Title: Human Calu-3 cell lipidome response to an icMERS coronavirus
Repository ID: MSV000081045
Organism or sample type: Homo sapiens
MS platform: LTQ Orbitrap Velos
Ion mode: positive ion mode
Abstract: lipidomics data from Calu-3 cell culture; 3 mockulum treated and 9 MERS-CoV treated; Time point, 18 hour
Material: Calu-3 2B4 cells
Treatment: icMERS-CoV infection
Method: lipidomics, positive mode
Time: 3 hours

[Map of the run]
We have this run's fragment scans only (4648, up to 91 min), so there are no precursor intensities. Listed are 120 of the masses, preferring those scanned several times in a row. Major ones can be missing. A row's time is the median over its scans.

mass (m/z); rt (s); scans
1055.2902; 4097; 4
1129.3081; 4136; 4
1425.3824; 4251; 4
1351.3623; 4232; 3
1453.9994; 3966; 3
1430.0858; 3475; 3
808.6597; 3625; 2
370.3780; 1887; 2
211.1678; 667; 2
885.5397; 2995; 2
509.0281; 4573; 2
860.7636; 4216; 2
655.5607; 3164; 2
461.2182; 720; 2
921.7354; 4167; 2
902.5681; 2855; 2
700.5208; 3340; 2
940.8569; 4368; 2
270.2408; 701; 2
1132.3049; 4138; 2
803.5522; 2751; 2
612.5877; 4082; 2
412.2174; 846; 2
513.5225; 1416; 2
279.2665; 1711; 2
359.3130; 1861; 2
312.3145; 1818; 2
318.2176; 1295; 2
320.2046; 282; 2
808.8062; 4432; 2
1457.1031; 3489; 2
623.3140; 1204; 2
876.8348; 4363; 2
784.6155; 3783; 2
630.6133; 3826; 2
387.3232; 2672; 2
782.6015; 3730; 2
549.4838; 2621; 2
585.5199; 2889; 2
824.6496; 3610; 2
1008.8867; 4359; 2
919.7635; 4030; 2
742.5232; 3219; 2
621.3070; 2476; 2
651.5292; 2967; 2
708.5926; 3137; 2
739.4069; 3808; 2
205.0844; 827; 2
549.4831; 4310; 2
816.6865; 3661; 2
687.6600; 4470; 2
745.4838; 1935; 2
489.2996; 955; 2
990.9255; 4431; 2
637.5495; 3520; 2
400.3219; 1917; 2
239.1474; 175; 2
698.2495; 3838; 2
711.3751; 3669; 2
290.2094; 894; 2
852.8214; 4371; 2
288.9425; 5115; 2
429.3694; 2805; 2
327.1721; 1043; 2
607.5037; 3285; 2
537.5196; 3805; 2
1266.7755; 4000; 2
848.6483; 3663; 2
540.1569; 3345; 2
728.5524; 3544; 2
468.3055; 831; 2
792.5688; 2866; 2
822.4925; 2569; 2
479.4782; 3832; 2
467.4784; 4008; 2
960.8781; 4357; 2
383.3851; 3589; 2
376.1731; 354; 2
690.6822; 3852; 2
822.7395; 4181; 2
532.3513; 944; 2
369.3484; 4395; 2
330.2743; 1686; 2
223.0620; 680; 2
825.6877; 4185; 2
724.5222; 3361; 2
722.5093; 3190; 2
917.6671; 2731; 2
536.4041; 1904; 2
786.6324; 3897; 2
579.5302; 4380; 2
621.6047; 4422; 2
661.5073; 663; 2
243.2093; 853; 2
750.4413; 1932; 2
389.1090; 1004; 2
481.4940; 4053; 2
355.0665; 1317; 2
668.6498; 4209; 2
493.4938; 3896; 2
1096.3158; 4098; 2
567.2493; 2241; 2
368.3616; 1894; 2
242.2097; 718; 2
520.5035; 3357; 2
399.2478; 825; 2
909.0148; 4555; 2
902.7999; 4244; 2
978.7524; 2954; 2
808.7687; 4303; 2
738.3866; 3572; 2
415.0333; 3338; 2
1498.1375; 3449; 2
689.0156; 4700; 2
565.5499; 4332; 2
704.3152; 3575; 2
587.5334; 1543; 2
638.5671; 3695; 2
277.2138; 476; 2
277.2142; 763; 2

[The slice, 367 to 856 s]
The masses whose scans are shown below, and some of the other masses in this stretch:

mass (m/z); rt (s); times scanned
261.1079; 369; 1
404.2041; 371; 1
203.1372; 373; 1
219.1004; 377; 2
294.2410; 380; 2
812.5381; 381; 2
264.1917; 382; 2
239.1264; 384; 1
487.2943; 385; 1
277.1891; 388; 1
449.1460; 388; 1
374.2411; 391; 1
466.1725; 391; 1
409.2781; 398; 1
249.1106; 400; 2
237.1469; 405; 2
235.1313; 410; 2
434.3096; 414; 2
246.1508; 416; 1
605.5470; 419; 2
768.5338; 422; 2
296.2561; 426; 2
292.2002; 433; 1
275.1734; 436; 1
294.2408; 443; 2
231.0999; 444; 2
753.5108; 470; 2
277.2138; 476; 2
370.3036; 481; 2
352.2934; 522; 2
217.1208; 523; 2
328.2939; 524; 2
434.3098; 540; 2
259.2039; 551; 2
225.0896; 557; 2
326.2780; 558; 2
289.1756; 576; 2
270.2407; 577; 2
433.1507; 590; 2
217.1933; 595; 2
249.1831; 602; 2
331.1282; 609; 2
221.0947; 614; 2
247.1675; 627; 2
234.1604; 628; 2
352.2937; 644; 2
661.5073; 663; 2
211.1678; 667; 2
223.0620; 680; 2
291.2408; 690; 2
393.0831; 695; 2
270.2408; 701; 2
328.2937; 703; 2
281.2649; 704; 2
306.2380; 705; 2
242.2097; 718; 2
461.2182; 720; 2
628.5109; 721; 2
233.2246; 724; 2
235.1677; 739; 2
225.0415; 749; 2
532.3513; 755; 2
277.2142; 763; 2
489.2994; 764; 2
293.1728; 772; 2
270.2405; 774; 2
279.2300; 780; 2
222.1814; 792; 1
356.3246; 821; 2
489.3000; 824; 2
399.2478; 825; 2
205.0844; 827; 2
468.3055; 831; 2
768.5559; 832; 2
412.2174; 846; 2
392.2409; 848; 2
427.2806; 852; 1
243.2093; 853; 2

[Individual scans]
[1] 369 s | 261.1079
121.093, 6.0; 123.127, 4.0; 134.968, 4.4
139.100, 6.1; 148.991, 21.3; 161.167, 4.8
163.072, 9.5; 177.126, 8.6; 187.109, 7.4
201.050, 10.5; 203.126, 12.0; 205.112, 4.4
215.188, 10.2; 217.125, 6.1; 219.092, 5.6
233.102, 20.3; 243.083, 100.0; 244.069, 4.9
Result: Composition C13H18NaO4+; not identified further. This ion alone may not settle the call. Some main peaks are unassigned, so the spectrum may be mixed.

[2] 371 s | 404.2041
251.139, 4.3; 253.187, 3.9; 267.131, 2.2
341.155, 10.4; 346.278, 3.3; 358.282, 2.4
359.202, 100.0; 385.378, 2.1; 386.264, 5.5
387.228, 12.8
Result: Composition C22H30NO6+; not identified further. This scan alone may not settle the call. Some main peaks are unassigned, so the spectrum may be mixed.

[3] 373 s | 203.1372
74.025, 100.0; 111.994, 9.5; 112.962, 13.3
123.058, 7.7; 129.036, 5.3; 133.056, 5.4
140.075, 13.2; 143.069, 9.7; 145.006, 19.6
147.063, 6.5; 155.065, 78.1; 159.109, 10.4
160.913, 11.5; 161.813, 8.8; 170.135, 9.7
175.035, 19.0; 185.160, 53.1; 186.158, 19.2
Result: Ion formula probably C9H19N2O3+. This scan alone may not settle the call. Some main peaks are unassigned, so the spectrum may be mixed.

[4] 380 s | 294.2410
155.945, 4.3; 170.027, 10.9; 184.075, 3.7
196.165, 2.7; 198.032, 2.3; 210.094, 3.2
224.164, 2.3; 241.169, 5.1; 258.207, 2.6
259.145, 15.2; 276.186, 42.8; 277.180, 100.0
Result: Composition C18H32NO2+; not identified further. This scan alone may not settle the call. Some main peaks are unassigned, so the spectrum may be mixed.

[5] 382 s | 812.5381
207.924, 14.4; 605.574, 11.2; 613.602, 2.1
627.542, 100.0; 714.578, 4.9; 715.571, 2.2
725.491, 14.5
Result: Ion C44H79NO10P+, likely [M+H]+ of C44H78NO10P; structure open. Estimated probability 0.80. Class: Glycerophospholipids.

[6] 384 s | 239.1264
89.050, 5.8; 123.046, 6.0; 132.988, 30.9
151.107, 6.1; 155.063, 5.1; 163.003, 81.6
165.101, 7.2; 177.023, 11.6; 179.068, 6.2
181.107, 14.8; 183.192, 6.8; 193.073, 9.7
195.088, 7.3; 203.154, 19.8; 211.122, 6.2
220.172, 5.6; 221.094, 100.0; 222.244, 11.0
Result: Ion formula probably C13H19O4+. This scan alone may not settle the call. Some main peaks are unassigned, so the spectrum may be mixed.

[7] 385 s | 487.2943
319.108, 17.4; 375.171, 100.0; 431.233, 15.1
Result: [M+H]+ of C29H43O4P; best candidate, uncertain: CC(C)(C)c1cc2c(c(C(C)(C)C)c1)OP(=O)(O)Oc1c(cc(C(C)(C)C)cc1C(C)(C)C)C2. Estimated probability 0.53.
Fragment ions:
  319.108 C17H20O4P+
  375.171 C21H28O4P+
  431.233 C25H36O4P+
Candidates for C29H43O4P [M+H]+, with the chance of each:
  CC(C)(C)c1cc2c(c(C(C)(C)C)c1)OP(=O)(O)Oc1c(cc(C(C)(C)C)cc1C(C)(C)C)C2: 53%
  CC(C)(C)c1ccc2c(C(C)(C)C)c1Cc1c(C(C)(C)C)ccc(c1C(C)(C)C)OP(=O)(O)O2: 4%
  COP1(=O)Oc2c(cc(C(C)(C)C)cc2C(C)(C)C)-c2cc(C(C)(C)C)cc(C(C)(C)C)c2O1: 4%
  CC(C)(C)c1cc2c(c(C(C)(C)C)c1)Cc1c(cc(C(C)(C)C)cc1C(C)(C)C)OP(=O)(O)O2: 4%
  none of these: 35%

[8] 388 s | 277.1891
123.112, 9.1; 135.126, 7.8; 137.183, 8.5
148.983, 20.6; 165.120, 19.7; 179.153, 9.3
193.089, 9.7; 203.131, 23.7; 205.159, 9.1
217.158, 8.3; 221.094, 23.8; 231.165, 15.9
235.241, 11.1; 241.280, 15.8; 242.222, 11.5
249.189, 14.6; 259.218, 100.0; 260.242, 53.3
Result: Ion formula probably C16H25N2O2+. This scan alone may not settle the call. Some main peaks are unassigned, so the spectrum may be mixed.

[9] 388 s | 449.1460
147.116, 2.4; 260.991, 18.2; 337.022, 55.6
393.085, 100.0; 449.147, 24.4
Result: Ion formula probably C19H31O8P2+. This scan alone may not settle the call. Estimated probability 0.71.
Fragment ions:
  260.991 C5H11O8P2+
  337.022 C11H15O8P2+
  393.085 C15H23O8P2+
  449.147 C19H31O8P2+ (precursor)
Candidates for C19H30O8P2 [M+H]+, with the chance of each:
  CC(C)(C)c1ccc(OP2(=O)OCC3(COP(=O)(O)OC3)CO2)c(C(C)(C)C)c1: 32%
  none of these: 68%

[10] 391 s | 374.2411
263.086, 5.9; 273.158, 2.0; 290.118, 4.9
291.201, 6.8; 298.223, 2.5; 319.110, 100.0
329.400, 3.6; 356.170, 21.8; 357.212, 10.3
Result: Ion formula probably C21H32N3O3+. This ion alone may not settle the call. Some main peaks are unassigned, so the spectrum may be mixed.

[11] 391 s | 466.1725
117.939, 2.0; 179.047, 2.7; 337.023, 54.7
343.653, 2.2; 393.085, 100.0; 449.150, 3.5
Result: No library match. Tentative formulas, best first: C28H24N3O4+ 0.58. The first would be C28H23N3O4 as [M+H]+.

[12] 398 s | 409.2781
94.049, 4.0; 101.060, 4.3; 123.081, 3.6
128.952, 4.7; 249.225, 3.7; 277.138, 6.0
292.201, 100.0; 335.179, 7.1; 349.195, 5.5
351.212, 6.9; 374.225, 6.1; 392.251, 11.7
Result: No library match. Tentative formulas, best first: C21H37N4O4+ 0.86. If C21H37N4O4+: peaks explained: 292.201 C16H26N3O2+, 101.060 C5H9O2+.

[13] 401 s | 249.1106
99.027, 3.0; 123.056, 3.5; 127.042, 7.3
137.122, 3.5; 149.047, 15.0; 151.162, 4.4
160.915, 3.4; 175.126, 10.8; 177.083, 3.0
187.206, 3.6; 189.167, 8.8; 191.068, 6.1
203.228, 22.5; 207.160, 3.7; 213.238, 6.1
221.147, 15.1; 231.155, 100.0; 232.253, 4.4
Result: Composition C14H17O4+; not identified further. This scan alone may not settle the call. Some main peaks are unassigned, so the spectrum may be mixed.

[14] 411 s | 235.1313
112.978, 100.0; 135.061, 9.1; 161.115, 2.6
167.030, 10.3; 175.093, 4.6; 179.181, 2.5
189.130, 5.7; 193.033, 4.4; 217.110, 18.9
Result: Composition C14H19O3+; not identified further. This scan alone may not settle the call. Some main peaks are unassigned, so the spectrum may be mixed.

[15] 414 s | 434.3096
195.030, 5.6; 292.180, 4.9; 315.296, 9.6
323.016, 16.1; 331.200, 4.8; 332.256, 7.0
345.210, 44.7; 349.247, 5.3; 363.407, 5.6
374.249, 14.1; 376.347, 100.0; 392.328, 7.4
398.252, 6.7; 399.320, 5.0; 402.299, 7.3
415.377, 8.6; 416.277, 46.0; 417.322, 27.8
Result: Ion formula probably C23H40N5O3+. This scan alone may not settle the call. Some main peaks are unassigned, so the spectrum may be mixed.

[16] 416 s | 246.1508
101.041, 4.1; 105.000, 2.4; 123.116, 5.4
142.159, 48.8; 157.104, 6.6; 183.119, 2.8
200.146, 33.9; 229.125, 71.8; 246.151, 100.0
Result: [M+H]+ of C12H23NO2S; best candidate, uncertain: 2-octyl-1,3-thiazolidine-4-carboxylic acid, CCCCCCCCC1NC(C(=O)O)CS1. Estimated probability 0.69. Class: Carboxylic acids and derivatives.
Fragment ions:
  101.041 C5H9S+
  123.116 C9H15+
  142.159 C9H20N+
  157.104 C9H17S+
  200.146 C11H22NS+
  229.125 C12H21O2S+
  246.151 C12H24NO2S+ (precursor)
Candidates for C12H23NO2S [M+H]+, with the chance of each:
  2-octyl-1,3-thiazolidine-4-carboxylic acid, CCCCCCCCC1NC(C(=O)O)CS1: 69%
  none of these: 31%

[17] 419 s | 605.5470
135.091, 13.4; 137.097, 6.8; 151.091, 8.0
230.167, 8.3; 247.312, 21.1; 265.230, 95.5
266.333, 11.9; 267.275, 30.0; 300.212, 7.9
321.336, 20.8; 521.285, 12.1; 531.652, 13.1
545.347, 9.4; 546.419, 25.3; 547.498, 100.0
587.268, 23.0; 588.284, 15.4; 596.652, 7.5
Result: Composition C39H73O4+; not identified further. This scan alone may not settle the call. Some main peaks are unassigned, so the spectrum may be mixed.

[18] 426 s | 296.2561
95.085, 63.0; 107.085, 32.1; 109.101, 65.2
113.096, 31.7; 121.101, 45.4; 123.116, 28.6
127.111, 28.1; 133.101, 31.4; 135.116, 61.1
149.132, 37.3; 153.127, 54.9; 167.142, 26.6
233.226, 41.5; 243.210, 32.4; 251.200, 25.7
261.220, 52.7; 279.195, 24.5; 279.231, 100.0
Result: Composition C18H34NO2+; not identified further. Estimated probability 1.00.
Fragment ions:
  95.085 C7H11+
  107.085 C8H11+
  109.101 C8H13+
  113.096 C7H13O+
  121.101 C9H13+
  123.116 C9H15+
  127.111 C8H15O+
  133.101 C10H13+
  135.116 C10H15+
  149.132 C11H17+
  153.127 C10H17O+
  167.142 C11H19O+
  233.226 C17H29+
  243.210 C18H27+
  251.200 C16H27O2+
  261.220 C18H29O+
  279.231 C18H31O2+

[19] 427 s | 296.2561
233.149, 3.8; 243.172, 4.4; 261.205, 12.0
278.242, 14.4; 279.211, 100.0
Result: Composition C18H34NO2+; not identified further. This scan alone may not settle the call. Some main peaks are unassigned, so the spectrum may be mixed.

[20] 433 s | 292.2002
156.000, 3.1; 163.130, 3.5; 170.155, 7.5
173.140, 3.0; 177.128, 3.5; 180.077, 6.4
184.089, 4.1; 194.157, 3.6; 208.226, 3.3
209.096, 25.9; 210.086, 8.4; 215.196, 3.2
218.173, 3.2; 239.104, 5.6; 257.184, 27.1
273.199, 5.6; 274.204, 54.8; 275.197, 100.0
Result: Ion formula probably C16H26N3O2+. This scan alone may not settle the call. Some main peaks are unassigned, so the spectrum may be mixed.

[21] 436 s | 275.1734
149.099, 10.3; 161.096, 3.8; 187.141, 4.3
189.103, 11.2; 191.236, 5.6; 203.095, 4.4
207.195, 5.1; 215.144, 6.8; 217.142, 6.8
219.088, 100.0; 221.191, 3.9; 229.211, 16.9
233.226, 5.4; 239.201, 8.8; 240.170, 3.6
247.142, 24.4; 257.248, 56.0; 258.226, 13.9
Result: Ion formula probably C16H23N2O2+. This scan alone may not settle the call. Some main peaks are unassigned, so the spectrum may be mixed.

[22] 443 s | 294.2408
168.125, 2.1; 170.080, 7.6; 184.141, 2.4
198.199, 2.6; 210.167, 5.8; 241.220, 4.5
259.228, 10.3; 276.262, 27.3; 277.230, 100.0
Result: Ion formula probably C18H32NO2+. This scan alone may not settle the call. Some main peaks are unassigned, so the spectrum may be mixed.

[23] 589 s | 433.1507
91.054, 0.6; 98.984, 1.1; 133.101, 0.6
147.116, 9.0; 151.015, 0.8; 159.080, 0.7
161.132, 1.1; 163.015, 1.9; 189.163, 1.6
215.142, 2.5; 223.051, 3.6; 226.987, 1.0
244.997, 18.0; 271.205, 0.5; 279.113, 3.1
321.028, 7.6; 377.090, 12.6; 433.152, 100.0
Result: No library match. Tentative formulas, best first: C19H31O7P2+ 0.44; C24H27NaO4P+ 0.12. Losses from the precursor: C4H8 to 377.090. Low-mass fragments fit 161.132 C12H17+, 147.116 C11H15+.

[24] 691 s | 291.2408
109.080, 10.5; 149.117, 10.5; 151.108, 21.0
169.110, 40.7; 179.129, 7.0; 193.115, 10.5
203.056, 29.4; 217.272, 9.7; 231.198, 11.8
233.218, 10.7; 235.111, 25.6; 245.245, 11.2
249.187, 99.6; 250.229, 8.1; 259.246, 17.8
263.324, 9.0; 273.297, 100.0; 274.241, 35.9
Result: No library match. No formula scored well.

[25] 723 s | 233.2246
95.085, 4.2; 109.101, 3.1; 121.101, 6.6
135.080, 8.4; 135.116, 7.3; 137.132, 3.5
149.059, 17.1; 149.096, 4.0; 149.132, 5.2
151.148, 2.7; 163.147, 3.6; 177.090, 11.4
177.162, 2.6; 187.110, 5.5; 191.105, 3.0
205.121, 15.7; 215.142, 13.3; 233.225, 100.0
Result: Ion formula probably C17H29+. The call may need more than this one scan.

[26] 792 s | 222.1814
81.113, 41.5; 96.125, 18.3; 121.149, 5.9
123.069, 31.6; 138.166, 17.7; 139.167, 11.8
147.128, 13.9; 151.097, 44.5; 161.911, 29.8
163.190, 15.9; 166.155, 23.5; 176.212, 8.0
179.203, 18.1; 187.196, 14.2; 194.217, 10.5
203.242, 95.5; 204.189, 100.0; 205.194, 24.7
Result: Ion formula probably C12H25NNaO+. This ion alone may not settle the call. Some main peaks are unassigned, so the spectrum may be mixed.

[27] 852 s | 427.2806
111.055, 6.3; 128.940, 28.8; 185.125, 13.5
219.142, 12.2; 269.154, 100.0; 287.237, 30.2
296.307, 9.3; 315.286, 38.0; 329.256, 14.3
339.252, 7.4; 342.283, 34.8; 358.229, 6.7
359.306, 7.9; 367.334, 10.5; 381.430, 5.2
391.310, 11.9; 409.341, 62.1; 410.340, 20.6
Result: Ion formula probably C27H39O4+.

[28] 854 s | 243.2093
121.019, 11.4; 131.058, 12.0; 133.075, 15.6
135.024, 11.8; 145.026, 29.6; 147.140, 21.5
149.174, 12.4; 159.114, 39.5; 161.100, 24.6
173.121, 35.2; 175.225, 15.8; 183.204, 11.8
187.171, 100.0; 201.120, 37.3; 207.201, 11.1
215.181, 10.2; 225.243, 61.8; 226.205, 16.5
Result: Composition C18H27+; not identified further. This scan alone may not settle the call. Some main peaks are unassigned, so the spectrum may be mixed.

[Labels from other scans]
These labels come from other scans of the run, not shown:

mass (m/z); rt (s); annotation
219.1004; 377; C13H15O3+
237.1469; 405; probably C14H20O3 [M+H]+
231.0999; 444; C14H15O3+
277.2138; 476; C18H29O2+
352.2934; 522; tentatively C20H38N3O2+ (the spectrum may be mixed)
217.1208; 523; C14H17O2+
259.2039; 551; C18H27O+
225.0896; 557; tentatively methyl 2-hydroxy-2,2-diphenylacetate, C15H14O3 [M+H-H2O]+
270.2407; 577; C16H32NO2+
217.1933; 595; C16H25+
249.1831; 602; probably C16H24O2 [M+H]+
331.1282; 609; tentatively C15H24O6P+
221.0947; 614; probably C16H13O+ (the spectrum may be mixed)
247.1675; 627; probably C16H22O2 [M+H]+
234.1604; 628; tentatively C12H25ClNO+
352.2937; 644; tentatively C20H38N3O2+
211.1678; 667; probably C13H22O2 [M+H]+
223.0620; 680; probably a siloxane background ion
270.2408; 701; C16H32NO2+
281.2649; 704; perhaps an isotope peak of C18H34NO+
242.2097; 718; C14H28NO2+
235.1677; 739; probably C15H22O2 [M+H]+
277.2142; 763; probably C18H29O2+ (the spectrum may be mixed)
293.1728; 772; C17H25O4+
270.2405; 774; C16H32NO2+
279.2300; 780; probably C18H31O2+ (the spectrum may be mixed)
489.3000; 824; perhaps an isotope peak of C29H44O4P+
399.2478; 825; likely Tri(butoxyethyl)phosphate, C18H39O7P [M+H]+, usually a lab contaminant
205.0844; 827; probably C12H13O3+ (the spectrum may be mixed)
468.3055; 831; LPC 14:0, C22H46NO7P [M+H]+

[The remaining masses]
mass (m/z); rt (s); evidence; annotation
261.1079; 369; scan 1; probably C13H18NaO4+ (the spectrum may be mixed)
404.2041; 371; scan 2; probably C22H30NO6+ (the spectrum may be mixed)
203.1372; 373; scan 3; tentatively C9H19N2O3+ (the spectrum may be mixed)
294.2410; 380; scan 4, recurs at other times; probably C18H32NO2+ (the spectrum may be mixed) (perhaps background, or a peak's tail)
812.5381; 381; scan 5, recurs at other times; probably C44H78NO10P [M+H]+ (perhaps background, or a peak's tail)
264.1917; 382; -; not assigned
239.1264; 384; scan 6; tentatively C13H19O4+ (the spectrum may be mixed)
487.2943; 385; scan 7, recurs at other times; tentatively CC(C)(C)c1cc2c(c(C(C)(C)C)c1)OP(=O)(O)Oc1c(cc(C(C)(C)C)cc1C(C)(C)C)C2, C29H43O4P [M+H]+, usually a lab contaminant (perhaps background, or a peak's tail)
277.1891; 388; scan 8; tentatively C16H25N2O2+ (the spectrum may be mixed)
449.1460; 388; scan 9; tentatively C19H31O8P2+
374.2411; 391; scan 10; tentatively C21H32N3O3+ (the spectrum may be mixed)
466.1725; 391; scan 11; not assigned
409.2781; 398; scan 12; not assigned
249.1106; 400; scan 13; probably C14H17O4+ (the spectrum may be mixed)
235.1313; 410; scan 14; probably C14H19O3+ (the spectrum may be mixed)
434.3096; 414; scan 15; tentatively C23H40N5O3+ (the spectrum may be mixed)
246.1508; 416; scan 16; tentatively 2-octyl-1,3-thiazolidine-4-carboxylic acid, C12H23NO2S [M+H]+
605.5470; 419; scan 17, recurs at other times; probably C39H73O4+ (the spectrum may be mixed) (perhaps background, or a peak's tail)
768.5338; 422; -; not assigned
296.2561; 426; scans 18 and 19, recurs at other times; C18H34NO2+ (perhaps background, or a peak's tail)
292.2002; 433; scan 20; tentatively C16H26N3O2+ (the spectrum may be mixed)
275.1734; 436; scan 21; tentatively C16H23N2O2+ (the spectrum may be mixed)
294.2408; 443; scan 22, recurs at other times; tentatively C18H32NO2+ (the spectrum may be mixed) (perhaps background, or a peak's tail)
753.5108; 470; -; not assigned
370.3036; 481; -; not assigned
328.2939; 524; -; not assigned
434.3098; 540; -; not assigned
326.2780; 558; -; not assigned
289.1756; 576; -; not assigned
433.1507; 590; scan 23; not assigned
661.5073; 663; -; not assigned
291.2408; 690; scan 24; not assigned
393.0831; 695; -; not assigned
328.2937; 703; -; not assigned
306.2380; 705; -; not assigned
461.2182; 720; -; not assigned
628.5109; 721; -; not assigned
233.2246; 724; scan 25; tentatively C17H29+
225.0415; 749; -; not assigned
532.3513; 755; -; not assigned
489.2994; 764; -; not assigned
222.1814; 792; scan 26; tentatively C12H25NNaO+ (the spectrum may be mixed)
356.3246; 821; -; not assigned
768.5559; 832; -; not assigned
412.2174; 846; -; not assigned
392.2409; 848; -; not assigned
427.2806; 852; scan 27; tentatively C27H39O4+
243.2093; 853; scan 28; probably C18H27+ (the spectrum may be mixed)